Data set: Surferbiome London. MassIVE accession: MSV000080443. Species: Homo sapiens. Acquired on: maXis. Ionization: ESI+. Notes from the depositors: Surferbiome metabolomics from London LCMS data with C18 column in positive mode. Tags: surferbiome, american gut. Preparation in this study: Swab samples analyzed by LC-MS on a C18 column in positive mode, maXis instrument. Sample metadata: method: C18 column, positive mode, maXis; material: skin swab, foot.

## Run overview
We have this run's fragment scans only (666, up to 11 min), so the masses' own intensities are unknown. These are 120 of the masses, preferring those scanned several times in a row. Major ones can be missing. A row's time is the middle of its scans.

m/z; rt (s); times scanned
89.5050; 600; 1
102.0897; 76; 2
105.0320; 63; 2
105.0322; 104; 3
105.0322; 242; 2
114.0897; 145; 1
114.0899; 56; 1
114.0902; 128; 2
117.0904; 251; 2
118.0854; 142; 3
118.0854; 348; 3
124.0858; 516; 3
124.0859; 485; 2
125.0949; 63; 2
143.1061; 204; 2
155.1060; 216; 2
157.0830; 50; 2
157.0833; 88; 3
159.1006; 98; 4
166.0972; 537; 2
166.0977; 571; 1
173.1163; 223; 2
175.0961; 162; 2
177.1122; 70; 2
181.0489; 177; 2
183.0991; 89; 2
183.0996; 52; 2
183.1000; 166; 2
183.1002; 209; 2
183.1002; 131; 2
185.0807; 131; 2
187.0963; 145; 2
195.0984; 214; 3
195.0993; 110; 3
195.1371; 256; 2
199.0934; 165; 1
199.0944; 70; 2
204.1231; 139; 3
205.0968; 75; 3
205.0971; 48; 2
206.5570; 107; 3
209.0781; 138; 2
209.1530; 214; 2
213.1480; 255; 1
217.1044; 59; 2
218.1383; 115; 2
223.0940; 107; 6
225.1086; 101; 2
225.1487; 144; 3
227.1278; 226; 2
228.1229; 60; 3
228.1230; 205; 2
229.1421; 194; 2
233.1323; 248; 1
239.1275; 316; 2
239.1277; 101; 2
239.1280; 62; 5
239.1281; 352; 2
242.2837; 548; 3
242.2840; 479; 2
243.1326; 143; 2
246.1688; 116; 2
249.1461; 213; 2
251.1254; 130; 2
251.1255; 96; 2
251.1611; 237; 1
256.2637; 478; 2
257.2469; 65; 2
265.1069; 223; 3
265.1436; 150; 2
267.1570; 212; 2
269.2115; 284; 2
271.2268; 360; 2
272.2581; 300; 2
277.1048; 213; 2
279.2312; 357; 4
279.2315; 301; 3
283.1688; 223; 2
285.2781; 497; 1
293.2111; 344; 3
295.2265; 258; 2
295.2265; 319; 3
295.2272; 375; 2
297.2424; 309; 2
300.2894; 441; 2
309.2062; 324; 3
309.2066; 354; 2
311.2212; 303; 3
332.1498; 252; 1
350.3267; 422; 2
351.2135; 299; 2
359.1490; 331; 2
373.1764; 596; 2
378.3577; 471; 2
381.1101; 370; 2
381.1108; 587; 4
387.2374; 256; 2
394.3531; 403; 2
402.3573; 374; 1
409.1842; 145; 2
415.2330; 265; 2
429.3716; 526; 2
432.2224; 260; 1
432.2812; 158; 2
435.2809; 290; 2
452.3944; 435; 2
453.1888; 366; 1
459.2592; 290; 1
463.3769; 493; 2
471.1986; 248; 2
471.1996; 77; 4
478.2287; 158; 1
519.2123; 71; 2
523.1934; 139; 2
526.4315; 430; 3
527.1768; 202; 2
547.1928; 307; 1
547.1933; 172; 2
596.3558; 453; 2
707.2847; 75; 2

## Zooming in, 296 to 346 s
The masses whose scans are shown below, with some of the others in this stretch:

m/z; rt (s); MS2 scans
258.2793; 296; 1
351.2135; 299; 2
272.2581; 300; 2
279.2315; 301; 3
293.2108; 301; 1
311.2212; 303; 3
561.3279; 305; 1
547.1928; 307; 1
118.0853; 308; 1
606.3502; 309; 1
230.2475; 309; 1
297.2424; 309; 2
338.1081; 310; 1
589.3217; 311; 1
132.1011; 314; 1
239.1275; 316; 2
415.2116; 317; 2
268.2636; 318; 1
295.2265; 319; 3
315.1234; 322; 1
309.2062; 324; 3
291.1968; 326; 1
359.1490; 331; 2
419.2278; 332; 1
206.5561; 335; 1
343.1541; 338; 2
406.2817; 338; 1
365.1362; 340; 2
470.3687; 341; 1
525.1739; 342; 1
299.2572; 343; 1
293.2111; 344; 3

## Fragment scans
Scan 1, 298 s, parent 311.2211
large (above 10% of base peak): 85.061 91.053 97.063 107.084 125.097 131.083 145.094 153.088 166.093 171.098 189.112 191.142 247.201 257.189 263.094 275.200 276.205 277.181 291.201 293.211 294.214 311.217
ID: Composition C18H31O4+; not identified further. Some main peaks are unassigned, so the spectrum may be mixed.

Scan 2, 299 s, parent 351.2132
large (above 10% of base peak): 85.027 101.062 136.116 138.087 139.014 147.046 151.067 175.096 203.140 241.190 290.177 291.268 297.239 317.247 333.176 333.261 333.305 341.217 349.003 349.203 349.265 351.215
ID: Tentative composition C18H32NaO5+. This ion alone may not settle the call. Some main peaks are unassigned, so the spectrum may be mixed.

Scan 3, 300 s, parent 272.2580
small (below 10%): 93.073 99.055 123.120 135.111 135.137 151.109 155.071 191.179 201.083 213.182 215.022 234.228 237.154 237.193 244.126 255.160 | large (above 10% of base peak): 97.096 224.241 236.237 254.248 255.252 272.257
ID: Composition C16H34NO2+; not identified further. Confidence 0.98.
Fragment ions:
- 191.179: C14H23+
- 236.237: C16H30N+ (2 H2O lost)
- 254.248: C16H32NO+ (H2O lost)
- 272.257: C16H34NO2+ (precursor)

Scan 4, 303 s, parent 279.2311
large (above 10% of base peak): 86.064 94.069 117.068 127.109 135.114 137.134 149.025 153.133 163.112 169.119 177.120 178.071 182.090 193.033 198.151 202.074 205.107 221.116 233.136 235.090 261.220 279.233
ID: Tentative composition C18H31O2+. This scan alone may not settle the call. Some main peaks are unassigned, so the spectrum may be mixed.

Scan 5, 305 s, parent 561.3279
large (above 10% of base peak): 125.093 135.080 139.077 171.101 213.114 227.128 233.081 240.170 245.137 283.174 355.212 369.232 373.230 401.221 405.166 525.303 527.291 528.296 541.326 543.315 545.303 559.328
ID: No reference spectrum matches. No confident formula. Mass differences fit H2O to 543.315, 2 H2O to 525.303.

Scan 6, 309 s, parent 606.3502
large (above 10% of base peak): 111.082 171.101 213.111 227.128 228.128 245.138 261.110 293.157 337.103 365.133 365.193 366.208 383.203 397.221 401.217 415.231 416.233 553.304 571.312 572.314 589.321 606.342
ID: Composition C29H52NO12+; not identified further. Confidence 0.98. Likely class: Glycerolipids.
Fragment ions:
- 171.101: C9H15O3+
- 213.111: C11H17O4+
- 227.128: C12H19O4+
- 245.138: C12H21O5+
- 261.110: C15H17O4+
- 293.157: C13H25O7+
- 383.203: C20H31O7+
- 397.221: C21H33O7+
- 401.217: C20H33O8+
- 415.231: C21H35O8+
- 571.312: C29H47O11+ (H2O + NH3 lost)
- 589.321: C29H49O12+ (NH3 lost)
- 606.342: C29H52NO12+ (precursor)

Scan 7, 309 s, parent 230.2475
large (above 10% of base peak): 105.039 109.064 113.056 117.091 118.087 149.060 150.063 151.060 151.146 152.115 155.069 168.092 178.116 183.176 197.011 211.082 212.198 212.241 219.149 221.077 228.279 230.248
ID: Tentative composition C14H32NO+. This scan alone may not settle the call. Some main peaks are unassigned, so the spectrum may be mixed.

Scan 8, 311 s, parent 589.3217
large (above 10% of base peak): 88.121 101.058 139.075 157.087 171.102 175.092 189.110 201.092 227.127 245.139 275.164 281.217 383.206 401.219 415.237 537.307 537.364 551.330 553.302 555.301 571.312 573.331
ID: Composition C29H49O12+; not identified further. This scan alone may not settle the call.

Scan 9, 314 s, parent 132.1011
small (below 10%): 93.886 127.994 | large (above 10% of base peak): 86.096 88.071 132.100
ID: Tentative composition C6H14NO2+. This scan alone may not settle the call. Confidence 0.58.
Chance of each structure for C6H13NO2 [M+H]+:
- 0.33 Leucine, CC(C)CC(N)C(=O)O
- 0.04 Isoleucine, CCC(C)C(N)C(=O)O
- 0.63 something else
Fragment ions:
- 86.096: C5H12N+ (CH2O2 lost)
- 132.100: C6H14NO2+ (precursor)

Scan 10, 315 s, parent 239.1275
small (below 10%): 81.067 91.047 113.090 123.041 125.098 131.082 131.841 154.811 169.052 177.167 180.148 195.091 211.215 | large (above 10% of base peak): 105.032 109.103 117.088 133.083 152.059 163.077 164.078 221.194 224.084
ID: C13H19O4+; most likely C13H18O4 as [M+H]+. No structure assigned.

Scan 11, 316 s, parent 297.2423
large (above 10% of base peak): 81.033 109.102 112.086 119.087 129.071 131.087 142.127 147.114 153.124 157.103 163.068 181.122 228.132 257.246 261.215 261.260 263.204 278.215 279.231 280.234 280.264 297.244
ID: Composition C18H33O3+; not identified further. Some main peaks are unassigned, so the spectrum may be mixed.

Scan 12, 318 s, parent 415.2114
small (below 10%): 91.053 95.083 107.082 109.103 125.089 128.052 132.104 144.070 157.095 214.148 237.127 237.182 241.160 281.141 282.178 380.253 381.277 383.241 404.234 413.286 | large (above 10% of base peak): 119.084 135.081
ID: C24H31O6+; most likely C24H30O6 as [M+H]+. No structure assigned. This scan alone may not settle the call. Confidence 0.74.
Fragment ions:
- 119.084: C9H11+
- 237.127: C17H17O+

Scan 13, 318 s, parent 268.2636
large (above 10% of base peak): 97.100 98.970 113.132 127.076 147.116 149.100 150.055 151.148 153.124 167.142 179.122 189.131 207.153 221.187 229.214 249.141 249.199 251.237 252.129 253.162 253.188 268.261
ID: Tentative composition C17H34NO+. Some main peaks are unassigned, so the spectrum may be mixed.

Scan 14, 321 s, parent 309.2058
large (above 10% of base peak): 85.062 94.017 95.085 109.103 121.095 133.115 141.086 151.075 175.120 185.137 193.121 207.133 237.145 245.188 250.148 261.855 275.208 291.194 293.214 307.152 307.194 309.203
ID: Composition C18H29O4+; not identified further. Some main peaks are unassigned, so the spectrum may be mixed.

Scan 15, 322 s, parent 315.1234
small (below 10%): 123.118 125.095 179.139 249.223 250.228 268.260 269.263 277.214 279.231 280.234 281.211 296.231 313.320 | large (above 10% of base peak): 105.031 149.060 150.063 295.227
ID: C18H19O5+; most likely C18H18O5 as [M+H]+. No structure assigned. Confidence 0.81.
Chance of each structure for C18H18O5 [M+H]+:
- 0.31 Diethylene glycol dibenzoate, O=C(OCCOCCOC(=O)c1ccccc1)c1ccccc1
- 0.69 something else
Fragment ions:
- 149.060: C9H9O2+

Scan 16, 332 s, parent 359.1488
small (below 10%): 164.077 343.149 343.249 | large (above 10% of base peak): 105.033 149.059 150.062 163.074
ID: C20H23O6+; most likely C20H22O6 as [M+H]+. No structure assigned. This scan alone may not settle the call. Confidence 0.77.
Chance of each structure for C20H22O6 [M+H]+:
- 0.31 Triethylene glycol dibenzoate, O=C(OCCOCCOCCOC(=O)c1ccccc1)c1ccccc1
- 0.69 something else
Fragment ions:
- 105.033: C7H5O+
- 149.059: C9H9O2+
- 163.074: C10H11O2+

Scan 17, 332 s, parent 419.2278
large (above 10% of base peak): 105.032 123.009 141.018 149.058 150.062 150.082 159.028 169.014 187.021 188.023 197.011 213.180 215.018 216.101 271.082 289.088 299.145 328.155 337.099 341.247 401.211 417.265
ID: Composition C20H35O9+; not identified further. This scan alone may not settle the call. Some main peaks are unassigned, so the spectrum may be mixed.

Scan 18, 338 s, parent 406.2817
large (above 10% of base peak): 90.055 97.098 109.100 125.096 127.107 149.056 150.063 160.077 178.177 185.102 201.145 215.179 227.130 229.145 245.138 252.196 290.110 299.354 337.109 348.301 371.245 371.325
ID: Tentative composition C20H40NO7+. This scan alone may not settle the call. Some main peaks are unassigned, so the spectrum may be mixed.

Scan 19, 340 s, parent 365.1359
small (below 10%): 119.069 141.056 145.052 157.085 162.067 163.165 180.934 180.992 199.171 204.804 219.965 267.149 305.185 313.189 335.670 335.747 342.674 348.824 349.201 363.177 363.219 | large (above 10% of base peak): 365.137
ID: Composition C20H22NaO5+; not identified further. This ion alone may not settle the call.

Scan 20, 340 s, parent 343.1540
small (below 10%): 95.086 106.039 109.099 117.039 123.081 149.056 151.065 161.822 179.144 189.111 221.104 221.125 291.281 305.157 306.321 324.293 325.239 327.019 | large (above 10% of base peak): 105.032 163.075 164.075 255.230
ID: [M+H]+ of C20H22O5; probably Di(propylene glycol) dibenzoate, CC(COCC(C)OC(=O)c1ccccc1)OC(=O)c1ccccc1 or a near isomer. Confidence 0.74.
Chance of each structure for C20H22O5 [M+H]+:
- 0.43 Di(propylene glycol) dibenzoate, CC(COCC(C)OC(=O)c1ccccc1)OC(=O)c1ccccc1
- 0.07 2-(2-benzoyloxypropoxy)propyl benzoate, CC(COC(=O)c1ccccc1)OCC(C)OC(=O)c1ccccc1
- 0.06 3-(3-benzoyloxypropoxy)propyl benzoate, O=C(OCCCOCCCOC(=O)c1ccccc1)c1ccccc1
- 0.44 something else
Fragment ions:
- 95.086: C7H11+
- 123.081: C8H11O+
- 163.075: C10H11O2+
- 189.111: C9H17O4+

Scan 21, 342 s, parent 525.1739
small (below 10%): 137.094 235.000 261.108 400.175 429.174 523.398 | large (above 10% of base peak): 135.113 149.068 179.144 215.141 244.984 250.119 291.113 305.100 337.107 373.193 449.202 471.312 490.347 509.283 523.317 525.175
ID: Tentative composition C26H30NaO10+.

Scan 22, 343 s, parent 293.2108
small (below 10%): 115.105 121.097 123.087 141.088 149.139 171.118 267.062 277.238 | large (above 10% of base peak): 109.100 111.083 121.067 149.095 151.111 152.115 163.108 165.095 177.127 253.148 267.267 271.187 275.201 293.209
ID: Composition C18H29O3+; not identified further.

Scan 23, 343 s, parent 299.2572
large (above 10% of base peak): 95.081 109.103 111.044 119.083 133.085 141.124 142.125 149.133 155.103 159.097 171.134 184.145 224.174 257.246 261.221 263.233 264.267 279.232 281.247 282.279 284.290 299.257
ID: Composition C18H35O3+; not identified further. This scan alone may not settle the call. Some main peaks are unassigned, so the spectrum may be mixed.

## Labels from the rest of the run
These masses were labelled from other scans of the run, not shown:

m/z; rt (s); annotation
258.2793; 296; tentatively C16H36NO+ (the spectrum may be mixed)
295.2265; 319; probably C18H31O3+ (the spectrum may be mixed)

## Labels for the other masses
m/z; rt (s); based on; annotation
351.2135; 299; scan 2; tentatively C18H32NaO5+ (the spectrum may be mixed)
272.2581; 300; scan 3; C16H34NO2+
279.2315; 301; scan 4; tentatively C18H31O2+ (the spectrum may be mixed)
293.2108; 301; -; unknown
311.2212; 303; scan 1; probably C18H31O4+ (the spectrum may be mixed)
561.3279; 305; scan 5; unknown
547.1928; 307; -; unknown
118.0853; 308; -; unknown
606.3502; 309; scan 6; C29H52NO12+
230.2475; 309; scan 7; tentatively C14H32NO+ (the spectrum may be mixed)
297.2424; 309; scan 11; probably C18H33O3+ (the spectrum may be mixed)
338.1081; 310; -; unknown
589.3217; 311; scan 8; probably C29H49O12+
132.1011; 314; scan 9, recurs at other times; tentatively C6H14NO2+ (perhaps background, or a peak's tail)
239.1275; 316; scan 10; probably C13H18O4 [M+H]+
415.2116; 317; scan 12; probably C24H30O6 [M+H]+
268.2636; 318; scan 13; tentatively C17H34NO+ (the spectrum may be mixed)
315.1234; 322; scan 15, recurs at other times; probably C18H18O5 [M+H]+ (perhaps background, or a peak's tail)
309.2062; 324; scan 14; probably C18H29O4+ (the spectrum may be mixed)
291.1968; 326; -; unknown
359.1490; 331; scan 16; probably C20H22O6 [M+H]+
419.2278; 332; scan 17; probably C20H35O9+ (the spectrum may be mixed)
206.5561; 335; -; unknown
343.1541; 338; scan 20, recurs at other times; likely Di(propylene glycol) dibenzoate or an isomer, C20H22O5 [M+H]+, usually a lab contaminant (perhaps background, or a peak's tail)
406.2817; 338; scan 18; tentatively C20H40NO7+ (the spectrum may be mixed)
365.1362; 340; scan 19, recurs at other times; probably C20H22NaO5+ (perhaps background, or a peak's tail)
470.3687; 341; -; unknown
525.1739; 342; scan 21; tentatively C26H30NaO10+
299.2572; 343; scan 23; probably C18H35O3+ (the spectrum may be mixed)
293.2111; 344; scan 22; probably C18H29O3+